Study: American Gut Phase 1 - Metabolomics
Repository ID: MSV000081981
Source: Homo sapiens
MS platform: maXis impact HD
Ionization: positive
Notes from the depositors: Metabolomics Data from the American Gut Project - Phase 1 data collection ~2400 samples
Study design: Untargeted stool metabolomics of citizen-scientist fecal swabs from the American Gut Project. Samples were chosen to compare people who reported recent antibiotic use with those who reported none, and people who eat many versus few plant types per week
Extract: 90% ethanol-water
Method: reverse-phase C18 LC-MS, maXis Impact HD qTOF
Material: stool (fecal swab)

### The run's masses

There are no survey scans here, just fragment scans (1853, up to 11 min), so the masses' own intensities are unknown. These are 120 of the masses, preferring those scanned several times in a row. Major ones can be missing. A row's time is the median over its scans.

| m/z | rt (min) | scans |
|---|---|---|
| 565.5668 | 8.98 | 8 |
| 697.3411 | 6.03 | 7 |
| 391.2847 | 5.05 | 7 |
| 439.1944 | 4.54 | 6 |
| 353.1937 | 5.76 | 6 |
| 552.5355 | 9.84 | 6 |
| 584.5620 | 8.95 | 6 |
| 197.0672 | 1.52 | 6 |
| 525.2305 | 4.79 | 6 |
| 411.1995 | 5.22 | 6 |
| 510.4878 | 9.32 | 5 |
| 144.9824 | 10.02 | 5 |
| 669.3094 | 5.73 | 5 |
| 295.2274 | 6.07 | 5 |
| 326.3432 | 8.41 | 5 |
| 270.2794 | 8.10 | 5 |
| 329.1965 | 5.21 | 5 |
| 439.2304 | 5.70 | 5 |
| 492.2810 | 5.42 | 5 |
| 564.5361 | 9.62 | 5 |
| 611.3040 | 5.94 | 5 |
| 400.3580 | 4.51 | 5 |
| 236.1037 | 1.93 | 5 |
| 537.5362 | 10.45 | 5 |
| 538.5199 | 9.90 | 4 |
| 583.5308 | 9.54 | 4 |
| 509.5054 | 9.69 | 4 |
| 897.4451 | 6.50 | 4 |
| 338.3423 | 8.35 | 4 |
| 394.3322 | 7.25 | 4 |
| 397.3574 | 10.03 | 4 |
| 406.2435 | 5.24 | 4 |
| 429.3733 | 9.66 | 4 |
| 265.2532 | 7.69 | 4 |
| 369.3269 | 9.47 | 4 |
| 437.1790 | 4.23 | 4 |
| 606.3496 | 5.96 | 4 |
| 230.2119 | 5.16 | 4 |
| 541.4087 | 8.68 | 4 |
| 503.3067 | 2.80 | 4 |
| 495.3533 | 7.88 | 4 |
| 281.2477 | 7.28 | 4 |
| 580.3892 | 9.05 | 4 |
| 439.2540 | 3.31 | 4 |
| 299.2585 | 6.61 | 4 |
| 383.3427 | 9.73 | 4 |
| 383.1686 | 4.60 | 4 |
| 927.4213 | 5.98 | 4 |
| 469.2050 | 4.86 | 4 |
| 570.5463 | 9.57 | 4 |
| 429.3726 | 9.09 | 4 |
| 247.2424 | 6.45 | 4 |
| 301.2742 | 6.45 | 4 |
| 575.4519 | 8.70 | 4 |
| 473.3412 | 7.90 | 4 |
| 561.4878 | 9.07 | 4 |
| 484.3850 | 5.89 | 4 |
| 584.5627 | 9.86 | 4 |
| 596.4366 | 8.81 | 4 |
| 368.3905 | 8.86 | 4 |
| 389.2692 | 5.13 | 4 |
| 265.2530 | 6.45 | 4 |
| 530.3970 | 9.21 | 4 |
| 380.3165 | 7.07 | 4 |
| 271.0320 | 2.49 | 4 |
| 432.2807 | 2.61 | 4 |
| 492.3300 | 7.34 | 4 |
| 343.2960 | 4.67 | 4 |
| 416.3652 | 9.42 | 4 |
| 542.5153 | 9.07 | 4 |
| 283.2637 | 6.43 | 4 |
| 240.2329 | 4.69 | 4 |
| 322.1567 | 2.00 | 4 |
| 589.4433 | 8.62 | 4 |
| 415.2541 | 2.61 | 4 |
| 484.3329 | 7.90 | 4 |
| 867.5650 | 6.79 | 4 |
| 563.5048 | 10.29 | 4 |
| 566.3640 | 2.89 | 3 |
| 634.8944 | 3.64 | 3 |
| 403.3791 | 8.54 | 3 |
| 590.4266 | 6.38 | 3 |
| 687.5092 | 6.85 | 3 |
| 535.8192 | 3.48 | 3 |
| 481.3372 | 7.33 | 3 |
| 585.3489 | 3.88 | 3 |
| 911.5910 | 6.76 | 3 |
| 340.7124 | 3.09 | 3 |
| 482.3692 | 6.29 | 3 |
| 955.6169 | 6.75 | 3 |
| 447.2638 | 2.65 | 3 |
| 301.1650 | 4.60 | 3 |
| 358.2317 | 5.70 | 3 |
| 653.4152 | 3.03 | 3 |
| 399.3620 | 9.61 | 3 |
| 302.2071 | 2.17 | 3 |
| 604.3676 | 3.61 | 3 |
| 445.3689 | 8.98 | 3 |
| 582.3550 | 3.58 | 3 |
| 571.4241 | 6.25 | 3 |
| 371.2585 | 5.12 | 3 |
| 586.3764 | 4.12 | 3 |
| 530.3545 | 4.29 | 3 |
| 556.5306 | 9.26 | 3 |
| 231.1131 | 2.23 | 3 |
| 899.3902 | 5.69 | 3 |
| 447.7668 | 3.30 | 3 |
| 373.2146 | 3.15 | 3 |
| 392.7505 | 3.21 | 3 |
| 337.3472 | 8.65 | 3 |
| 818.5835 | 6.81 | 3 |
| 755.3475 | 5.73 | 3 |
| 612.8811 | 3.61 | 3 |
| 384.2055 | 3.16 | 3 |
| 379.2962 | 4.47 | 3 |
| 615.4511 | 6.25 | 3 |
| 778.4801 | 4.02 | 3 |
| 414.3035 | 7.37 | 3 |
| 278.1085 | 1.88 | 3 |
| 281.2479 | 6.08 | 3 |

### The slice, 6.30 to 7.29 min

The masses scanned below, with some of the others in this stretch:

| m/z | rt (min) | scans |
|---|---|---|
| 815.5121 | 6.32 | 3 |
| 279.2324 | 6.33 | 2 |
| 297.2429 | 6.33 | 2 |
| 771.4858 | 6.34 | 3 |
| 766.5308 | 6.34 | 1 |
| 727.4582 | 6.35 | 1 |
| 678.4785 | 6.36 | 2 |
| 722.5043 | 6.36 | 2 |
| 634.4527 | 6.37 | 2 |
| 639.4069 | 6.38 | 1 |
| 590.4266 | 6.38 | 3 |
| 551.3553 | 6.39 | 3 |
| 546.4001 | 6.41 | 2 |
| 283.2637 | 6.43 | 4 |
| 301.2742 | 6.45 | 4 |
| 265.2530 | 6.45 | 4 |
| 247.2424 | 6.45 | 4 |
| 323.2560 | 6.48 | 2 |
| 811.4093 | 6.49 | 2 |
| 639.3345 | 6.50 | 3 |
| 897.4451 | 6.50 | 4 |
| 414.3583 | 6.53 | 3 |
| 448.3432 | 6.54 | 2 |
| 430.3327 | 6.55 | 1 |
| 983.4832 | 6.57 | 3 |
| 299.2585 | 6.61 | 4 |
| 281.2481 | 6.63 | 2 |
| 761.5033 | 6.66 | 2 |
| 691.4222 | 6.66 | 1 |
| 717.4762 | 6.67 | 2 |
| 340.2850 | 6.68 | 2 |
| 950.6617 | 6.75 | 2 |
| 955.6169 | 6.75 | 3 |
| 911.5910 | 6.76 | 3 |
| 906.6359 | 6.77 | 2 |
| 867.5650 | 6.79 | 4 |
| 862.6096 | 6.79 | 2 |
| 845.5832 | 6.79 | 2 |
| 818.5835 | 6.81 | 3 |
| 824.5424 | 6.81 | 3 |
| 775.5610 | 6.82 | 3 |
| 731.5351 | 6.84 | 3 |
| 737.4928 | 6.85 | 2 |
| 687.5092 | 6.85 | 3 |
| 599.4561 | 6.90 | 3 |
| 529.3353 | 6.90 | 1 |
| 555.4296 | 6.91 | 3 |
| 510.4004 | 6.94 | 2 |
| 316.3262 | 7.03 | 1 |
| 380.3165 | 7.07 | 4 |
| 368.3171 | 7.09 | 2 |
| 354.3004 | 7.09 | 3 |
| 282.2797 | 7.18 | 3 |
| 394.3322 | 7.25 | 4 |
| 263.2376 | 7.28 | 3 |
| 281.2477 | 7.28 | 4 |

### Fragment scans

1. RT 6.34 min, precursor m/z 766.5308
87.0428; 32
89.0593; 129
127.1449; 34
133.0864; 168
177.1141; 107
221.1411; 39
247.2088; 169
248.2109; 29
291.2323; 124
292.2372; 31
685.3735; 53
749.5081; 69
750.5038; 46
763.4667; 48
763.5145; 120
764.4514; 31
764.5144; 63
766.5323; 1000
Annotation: Best ion formula, uncertain: C39H76NO13+. A better scan would help confirm this.

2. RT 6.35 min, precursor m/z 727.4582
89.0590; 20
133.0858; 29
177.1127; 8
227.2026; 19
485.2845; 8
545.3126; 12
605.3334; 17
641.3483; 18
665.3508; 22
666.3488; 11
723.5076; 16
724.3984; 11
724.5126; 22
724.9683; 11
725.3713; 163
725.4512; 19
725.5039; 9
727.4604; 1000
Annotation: Best ion formula, uncertain: C37H68NaO12+. This ion alone may not settle the call.

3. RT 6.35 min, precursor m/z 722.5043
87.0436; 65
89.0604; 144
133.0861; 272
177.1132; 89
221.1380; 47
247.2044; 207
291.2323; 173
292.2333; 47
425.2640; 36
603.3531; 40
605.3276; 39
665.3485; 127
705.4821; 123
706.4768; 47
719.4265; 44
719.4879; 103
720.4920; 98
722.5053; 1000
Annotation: [M+NH4]+ of C37H68O12; best candidate, uncertain: CCCCCCCCCc1ccc(OCCOCCOCCOCCOCCOCCOCCOCCOCCOCCOCCO)cc1.

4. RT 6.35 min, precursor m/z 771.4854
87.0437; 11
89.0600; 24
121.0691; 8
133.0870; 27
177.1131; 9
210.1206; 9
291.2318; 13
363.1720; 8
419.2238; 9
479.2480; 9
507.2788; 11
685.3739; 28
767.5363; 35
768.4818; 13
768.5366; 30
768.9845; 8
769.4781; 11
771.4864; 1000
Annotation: Best ion formula, uncertain: C39H72NaO13+.

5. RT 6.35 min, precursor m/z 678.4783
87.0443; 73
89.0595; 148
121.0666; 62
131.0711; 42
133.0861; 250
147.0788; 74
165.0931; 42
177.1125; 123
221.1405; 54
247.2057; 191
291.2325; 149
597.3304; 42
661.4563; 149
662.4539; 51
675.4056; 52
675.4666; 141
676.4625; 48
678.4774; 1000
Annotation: Best ion formula, uncertain: C35H68NO11+.
Peak assignments: 678.4774 C35H68NO11+ precursor | 291.2325 C19H31O2+ | 247.2057 C17H27O+ | 221.1405 C13H19NO2+• | 131.0711 C6H11O3+ | 89.0595 C4H9O2+ | 87.0443 C4H7O2+

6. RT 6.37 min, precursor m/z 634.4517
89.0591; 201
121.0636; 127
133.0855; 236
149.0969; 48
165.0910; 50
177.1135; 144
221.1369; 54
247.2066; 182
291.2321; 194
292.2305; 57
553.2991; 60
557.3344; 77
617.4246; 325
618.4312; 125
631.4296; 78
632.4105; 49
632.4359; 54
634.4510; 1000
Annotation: [M+NH4]+ of C33H60O10; best candidate, uncertain: Nonoxynol-9, CCCCCCCCCc1ccc(OCCOCCOCCOCCOCCOCCOCCOCCOCCO)cc1. Class: Phenol ethers.
Chance of each structure for C33H60O10 [M+NH4]+: Nonoxynol-9, CCCCCCCCCc1ccc(OCCOCCOCCOCCOCCOCCOCCOCCOCCO)cc1 (0.56) | not listed (0.44)
Peak assignments: 634.4510 C33H64NO10+ precursor | 617.4246 C33H61O10+ | 291.2321 C19H31O2+ | 247.2066 C17H27O+ | 165.0910 C10H13O2+ | 149.0969 C10H13O+ | 89.0591 C4H9O2+

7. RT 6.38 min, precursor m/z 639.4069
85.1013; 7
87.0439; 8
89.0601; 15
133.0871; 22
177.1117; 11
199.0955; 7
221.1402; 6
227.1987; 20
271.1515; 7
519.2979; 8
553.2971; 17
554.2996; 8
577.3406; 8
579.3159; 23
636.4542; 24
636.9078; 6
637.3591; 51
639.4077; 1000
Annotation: Elutes with scan 6, and the two masses fit one molecule, C33H60O10, as [M+NH4]+ there and [M+Na]+ here. The ion is then C33H60NaO10+.

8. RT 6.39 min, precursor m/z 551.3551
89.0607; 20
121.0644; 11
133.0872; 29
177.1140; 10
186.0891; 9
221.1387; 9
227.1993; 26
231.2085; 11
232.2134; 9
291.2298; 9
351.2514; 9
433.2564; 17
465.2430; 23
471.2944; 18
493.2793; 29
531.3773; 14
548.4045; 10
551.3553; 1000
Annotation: Best ion formula, uncertain: C29H52NaO8+. This ion alone may not settle the call.

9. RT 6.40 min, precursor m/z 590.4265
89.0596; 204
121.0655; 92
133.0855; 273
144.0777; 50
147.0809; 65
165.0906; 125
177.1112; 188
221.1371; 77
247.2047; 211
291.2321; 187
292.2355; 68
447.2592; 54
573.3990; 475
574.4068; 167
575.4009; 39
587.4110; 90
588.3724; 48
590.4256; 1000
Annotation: C31H60NO9+; most likely C31H56O9 as [M+NH4]+. No structure assigned.
Chance of each structure for C31H56O9 [M+NH4]+: CCCCCCC(C)(C)c1ccc(OCCOCCOCCOCCOCCOCCOCCOCCO)cc1 (0.19) | CCCCCCCCCc1ccc(OCCOCCOCCOCCOCCOCCOCCOCCO)cc1 (0.18) | not listed (0.63)
Peak assignments: 590.4256 C31H60NO9+ precursor | 573.3990 C31H57O9+ | 447.2592 C22H39O9+ | 291.2321 C19H31O2+ | 165.0906 C10H13O2+ | 147.0809 C10H11O+ | 121.0655 C8H9O+

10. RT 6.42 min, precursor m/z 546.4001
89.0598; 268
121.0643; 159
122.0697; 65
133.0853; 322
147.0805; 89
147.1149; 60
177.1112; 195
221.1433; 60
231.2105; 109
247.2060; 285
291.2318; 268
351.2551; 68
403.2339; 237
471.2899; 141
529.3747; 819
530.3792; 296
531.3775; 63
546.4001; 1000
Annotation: C29H56NO8+; most likely C29H52O8 as [M+NH4]+. No structure assigned.
Chance of each structure for C29H52O8 [M+NH4]+: CCCCCCC(C)(C)c1ccc(OCCOCCOCCOCCOCCOCCOCCO)cc1 (0.21) | CCCCCCCCCc1ccc(OCCOCCOCCOCCOCCOCCOCCO)cc1 (0.12) | not listed (0.67)
Peak assignments: 546.4001 C29H56NO8+ precursor | 529.3747 C29H53O8+ | 403.2339 C20H35O8+ | 291.2318 C19H31O2+ | 247.2060 C17H27O+ | 231.2105 C17H27+ | 147.0805 C10H11O+ | 121.0643 C8H9O+

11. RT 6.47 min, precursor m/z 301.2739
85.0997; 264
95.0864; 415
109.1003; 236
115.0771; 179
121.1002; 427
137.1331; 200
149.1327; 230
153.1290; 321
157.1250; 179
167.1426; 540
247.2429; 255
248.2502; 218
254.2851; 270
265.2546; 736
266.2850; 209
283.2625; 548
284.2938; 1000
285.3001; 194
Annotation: Losses from the precursor: H2O to 283.2625, 3 H2O to 247.2429.

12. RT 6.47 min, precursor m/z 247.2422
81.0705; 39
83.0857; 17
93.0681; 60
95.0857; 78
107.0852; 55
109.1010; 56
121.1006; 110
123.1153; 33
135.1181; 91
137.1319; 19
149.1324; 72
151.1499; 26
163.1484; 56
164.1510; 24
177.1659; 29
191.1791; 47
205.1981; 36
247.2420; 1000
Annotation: Composition C18H31+; not identified further.
Peak assignments: 247.2420 C18H31+ precursor | 191.1791 C14H23+ | 163.1484 C12H19+ | 149.1324 C11H17+ | 137.1319 C10H17+ | 121.1006 C9H13+ | 109.1010 C8H13+ | 107.0852 C8H11+ | 95.0857 C7H11+ | 83.0857 C6H11+ | 81.0705 C6H9+

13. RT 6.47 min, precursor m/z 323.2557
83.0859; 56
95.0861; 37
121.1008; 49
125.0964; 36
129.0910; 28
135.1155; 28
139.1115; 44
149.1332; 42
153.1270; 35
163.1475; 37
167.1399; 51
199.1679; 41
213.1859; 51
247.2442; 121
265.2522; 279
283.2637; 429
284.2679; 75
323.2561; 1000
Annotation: Best ion formula, uncertain: C18H36NaO3+.
Peak assignments: 323.2561 C18H36NaO3+ precursor | 283.2637 C18H35O2+ | 265.2522 C18H33O+ | 213.1859 C13H25O2+ | 167.1399 C9H20NaO+ | 163.1475 C12H19+ | 153.1270 C10H17O+ | 149.1332 C11H17+ | 139.1115 C9H15O+ | 129.0910 C7H13O2+ | 125.0964 C8H13O+ | 121.1008 C9H13+ | 95.0861 C7H11+ | 83.0859 C6H11+

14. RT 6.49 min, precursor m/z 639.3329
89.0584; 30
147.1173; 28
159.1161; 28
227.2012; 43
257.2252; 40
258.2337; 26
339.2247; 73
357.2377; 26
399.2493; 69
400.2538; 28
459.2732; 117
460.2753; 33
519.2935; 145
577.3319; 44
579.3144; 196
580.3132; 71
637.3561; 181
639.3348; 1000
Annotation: Fragments with one fitting formula: 147.1173 C11H15+.

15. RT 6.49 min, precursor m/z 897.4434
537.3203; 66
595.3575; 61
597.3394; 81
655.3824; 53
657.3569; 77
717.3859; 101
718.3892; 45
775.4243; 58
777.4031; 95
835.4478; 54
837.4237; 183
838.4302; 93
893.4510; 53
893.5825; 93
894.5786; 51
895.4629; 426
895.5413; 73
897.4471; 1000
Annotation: Best ion formula, uncertain: C43H70NaO18+. A better scan would help confirm this.

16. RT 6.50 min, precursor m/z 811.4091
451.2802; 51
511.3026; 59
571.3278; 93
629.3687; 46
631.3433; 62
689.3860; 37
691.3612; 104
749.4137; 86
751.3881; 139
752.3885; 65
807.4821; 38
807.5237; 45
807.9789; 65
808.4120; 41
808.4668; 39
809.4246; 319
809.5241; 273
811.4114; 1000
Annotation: Best ion formula, uncertain: C39H64NaO16+. A better scan would help confirm this.

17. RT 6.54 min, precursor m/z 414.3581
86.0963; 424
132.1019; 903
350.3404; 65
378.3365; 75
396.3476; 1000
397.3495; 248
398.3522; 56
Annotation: Composition C24H48NO4+; not identified further.
Peak assignments: 396.3476 C24H46NO3+ | 378.3365 C24H44NO2+ | 132.1019 C6H14NO2+ | 86.0963 C5H12N+

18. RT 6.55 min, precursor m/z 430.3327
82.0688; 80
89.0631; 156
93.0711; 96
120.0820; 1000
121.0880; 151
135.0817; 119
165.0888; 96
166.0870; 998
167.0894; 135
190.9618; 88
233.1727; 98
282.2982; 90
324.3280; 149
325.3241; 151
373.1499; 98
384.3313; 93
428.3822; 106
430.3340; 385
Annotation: Best ion formula, uncertain: C27H44NO3+.

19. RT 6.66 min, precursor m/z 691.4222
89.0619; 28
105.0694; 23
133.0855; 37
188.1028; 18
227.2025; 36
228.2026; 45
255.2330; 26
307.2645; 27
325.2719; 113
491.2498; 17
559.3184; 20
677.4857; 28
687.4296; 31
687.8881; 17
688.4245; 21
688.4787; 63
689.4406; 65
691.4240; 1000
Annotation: Best ion formula, uncertain: C33H64NaO13+. This ion alone may not settle the call.

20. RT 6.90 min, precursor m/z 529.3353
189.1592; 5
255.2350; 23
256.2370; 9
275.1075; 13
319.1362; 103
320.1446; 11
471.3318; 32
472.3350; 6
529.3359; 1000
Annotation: C26H50NaO9+; most likely C26H50O9 as [M+Na]+. No structure assigned.
Chance of each structure for C26H50O9 [M+Na]+: CCCCCCCCCCCCCC(=O)OCCOCCOCCOCCOCCOCC(=O)O (in silico) (0.21) | not listed (0.79)
Peak assignments: 529.3359 C26H50NaO9+ precursor | 471.3318 C26H47O7+ | 319.1362 C12H24NaO8+

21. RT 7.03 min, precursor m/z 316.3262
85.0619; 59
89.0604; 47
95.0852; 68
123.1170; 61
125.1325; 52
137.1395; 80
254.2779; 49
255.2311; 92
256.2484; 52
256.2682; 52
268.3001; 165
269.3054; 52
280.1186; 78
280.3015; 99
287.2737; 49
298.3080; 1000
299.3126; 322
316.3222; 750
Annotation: Fragments with one fitting formula: 95.0852 C7H11+.

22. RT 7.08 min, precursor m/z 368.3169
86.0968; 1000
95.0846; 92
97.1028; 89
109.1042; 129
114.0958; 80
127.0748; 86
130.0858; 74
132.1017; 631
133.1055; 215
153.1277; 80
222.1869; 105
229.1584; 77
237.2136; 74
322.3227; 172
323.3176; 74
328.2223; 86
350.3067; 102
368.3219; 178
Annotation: Composition C22H42NO3+; not identified further.
Peak assignments: 153.1277 C10H17O+ | 132.1017 C6H14NO2+ | 130.0858 C6H12NO2+ | 127.0748 C7H11O2+ | 95.0846 C7H11+ | 86.0968 C5H12N+

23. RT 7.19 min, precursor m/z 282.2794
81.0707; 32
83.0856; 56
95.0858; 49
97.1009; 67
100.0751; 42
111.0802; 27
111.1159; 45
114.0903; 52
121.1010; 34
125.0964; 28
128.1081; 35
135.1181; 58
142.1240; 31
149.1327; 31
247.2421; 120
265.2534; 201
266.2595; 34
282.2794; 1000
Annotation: A weak lead: FA 18:1 amide, C18H35NO, [M+H]+.
Peak assignments: 282.2794 C18H36NO+ precursor | 265.2534 C18H33O+ | 247.2421 C18H31+ | 149.1327 C11H17+ | 125.0964 C8H13O+ | 121.1010 C9H13+ | 111.1159 C8H15+ | 111.0802 C7H11O+ | 100.0751 C5H10NO+ | 97.1009 C7H13+ | 95.0858 C7H11+ | 83.0856 C6H11+ | 81.0707 C6H9+

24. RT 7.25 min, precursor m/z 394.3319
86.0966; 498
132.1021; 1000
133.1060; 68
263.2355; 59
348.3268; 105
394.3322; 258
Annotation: A weak lead: FA 18:2 amide of leucine, C24H43NO3, [M+H]+.
Peak assignments: 394.3322 C24H44NO3+ precursor | 348.3268 C23H42NO+ | 132.1021 C6H14NO2+ | 86.0966 C5H12N+

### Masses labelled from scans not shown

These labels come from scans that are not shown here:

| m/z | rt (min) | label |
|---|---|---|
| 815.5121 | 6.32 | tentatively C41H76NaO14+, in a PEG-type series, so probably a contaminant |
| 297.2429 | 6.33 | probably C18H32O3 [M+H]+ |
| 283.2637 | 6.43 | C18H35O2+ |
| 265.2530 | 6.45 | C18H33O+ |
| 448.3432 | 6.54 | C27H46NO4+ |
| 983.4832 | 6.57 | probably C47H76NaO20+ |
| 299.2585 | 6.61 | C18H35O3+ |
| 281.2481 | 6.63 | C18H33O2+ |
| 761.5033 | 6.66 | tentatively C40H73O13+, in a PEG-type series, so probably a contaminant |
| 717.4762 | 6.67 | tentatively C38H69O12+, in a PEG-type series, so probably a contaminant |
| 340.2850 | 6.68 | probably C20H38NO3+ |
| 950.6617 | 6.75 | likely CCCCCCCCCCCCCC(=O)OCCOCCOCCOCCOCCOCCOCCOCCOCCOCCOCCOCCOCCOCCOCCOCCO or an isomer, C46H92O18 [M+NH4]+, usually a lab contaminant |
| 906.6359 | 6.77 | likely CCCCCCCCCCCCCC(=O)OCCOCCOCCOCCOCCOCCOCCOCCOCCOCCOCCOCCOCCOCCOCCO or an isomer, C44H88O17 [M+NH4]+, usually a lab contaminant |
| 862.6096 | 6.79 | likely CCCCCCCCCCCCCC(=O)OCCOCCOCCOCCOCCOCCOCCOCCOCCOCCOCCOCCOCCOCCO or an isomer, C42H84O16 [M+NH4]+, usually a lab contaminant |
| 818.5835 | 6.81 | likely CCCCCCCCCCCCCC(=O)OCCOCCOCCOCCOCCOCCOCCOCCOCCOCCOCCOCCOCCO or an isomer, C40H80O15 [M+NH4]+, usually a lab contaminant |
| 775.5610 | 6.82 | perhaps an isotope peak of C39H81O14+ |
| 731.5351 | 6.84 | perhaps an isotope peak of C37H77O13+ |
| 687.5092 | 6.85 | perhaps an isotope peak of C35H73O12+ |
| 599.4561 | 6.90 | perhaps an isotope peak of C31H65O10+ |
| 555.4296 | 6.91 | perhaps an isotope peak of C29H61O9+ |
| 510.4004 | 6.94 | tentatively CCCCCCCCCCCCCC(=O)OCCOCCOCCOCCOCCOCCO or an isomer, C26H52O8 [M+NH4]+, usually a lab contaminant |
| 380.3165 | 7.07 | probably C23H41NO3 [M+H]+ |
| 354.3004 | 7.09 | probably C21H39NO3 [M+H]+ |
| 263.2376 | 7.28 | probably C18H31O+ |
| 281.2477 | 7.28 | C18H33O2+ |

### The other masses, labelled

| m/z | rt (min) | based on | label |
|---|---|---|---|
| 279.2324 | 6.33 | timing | probably [M+H-H2O]+ of the molecule that gives 297.2429 (C18H32O3) |
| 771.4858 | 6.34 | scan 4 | tentatively C39H72NaO13+, in a PEG-type series, so probably a contaminant |
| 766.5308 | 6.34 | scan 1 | tentatively C39H76NO13+, in a PEG-type series, so probably a contaminant |
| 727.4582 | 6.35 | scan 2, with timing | probably [M+Na]+ of the molecule that gives 722.5043 (C37H68O12), usually a lab contaminant |
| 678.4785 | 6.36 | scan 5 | tentatively C35H68NO11+, in a PEG-type series, so probably a contaminant |
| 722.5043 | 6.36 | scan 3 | tentatively CCCCCCCCCc1ccc(OCCOCCOCCOCCOCCOCCOCCOCCOCCOCCOCCO)cc1, C37H68O12 [M+NH4]+, usually a lab contaminant |
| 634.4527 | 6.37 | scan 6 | tentatively Nonoxynol-9, C33H60O10 [M+NH4]+, usually a lab contaminant |
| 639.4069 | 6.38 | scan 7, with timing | probably [M+Na]+ of the molecule that gives 634.4527 (tentatively Nonoxynol-9), usually a lab contaminant |
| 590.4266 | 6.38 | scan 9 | probably C31H56O9 [M+NH4]+, in a PEG-type series, so probably a contaminant |
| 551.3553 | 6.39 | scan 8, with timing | probably [M+Na]+ of the molecule that gives 546.4001 (C29H52O8), in a PEG-type series, so probably a contaminant |
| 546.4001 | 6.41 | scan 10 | probably C29H52O8 [M+NH4]+, in a PEG-type series, so probably a contaminant |
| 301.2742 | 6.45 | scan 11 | unassigned |
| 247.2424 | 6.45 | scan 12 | C18H31+ |
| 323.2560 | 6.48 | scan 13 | tentatively C18H36NaO3+ |
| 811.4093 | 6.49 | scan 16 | tentatively C39H64NaO16+ |
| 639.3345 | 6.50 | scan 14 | unassigned |
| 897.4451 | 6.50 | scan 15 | tentatively C43H70NaO18+ |
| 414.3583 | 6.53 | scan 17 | C24H48NO4+ |
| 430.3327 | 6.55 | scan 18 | tentatively C27H44NO3+ |
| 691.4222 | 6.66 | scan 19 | tentatively C33H64NaO13+ |
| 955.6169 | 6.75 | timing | probably [M+Na]+ of the molecule that gives 950.6617 (C46H92O18), usually a lab contaminant |
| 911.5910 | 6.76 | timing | probably [M+Na]+ of the molecule that gives 906.6359 (C44H88O17), usually a lab contaminant |
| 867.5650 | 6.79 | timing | probably [M+Na]+ of the molecule that gives 862.6096 (C42H84O16), usually a lab contaminant |
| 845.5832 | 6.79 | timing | probably [M+H]+ of the molecule that gives 862.6096 (C42H84O16), usually a lab contaminant |
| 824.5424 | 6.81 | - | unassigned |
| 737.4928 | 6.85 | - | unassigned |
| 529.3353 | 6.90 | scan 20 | probably C26H50O9 [M+Na]+ |
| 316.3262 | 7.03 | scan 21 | unassigned |
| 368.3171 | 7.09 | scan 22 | C22H42NO3+ |
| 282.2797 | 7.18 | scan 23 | tentatively FA 18:1 amide, C18H35NO [M+H]+, usually a lab contaminant |
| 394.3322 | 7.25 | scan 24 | tentatively FA 18:2 amide of leucine, C24H43NO3 [M+H]+ |

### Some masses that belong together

- At 6.33 min, 2 masses probably come from one molecule, C18H32O3: 297.2429 [M+H]+ and 279.2324 [M+H-H2O]+.
- At 6.36 min, 2 masses probably come from one molecule, tentatively CCCCCCCCCc1ccc(OCCOCCOCCOCCOCCOCCOCCOCCOCCOCCOCCO)cc1 (C37H68O12), usually a lab contaminant: 722.5043 [M+NH4]+ and 727.4582 [M+Na]+.
- At 6.37 min, 2 masses probably come from one molecule, tentatively Nonoxynol-9 (C33H60O10), usually a lab contaminant: 634.4527 [M+NH4]+ and 639.4069 [M+Na]+.
- At 6.41 min, 2 masses probably come from one molecule, C29H52O8, in a PEG-type series, so probably a contaminant: 546.4001 [M+NH4]+ and 551.3553 [M+Na]+.
- At 6.75 min, 2 masses probably come from one molecule, likely CCCCCCCCCCCCCC(=O)OCCOCCOCCOCCOCCOCCOCCOCCOCCOCCOCCOCCOCCOCCOCCOCCO or an isomer (C46H92O18), usually a lab contaminant: 950.6617 [M+NH4]+ and 955.6169 [M+Na]+.
- At 6.77 min, 2 masses probably come from one molecule, likely CCCCCCCCCCCCCC(=O)OCCOCCOCCOCCOCCOCCOCCOCCOCCOCCOCCOCCOCCOCCOCCO or an isomer (C44H88O17), usually a lab contaminant: 906.6359 [M+NH4]+ and 911.5910 [M+Na]+.
- At 6.79 min, 3 masses probably come from one molecule, likely CCCCCCCCCCCCCC(=O)OCCOCCOCCOCCOCCOCCOCCOCCOCCOCCOCCOCCOCCOCCO or an isomer (C42H84O16), usually a lab contaminant: 862.6096 [M+NH4]+, 845.5832 [M+H]+ and 867.5650 [M+Na]+.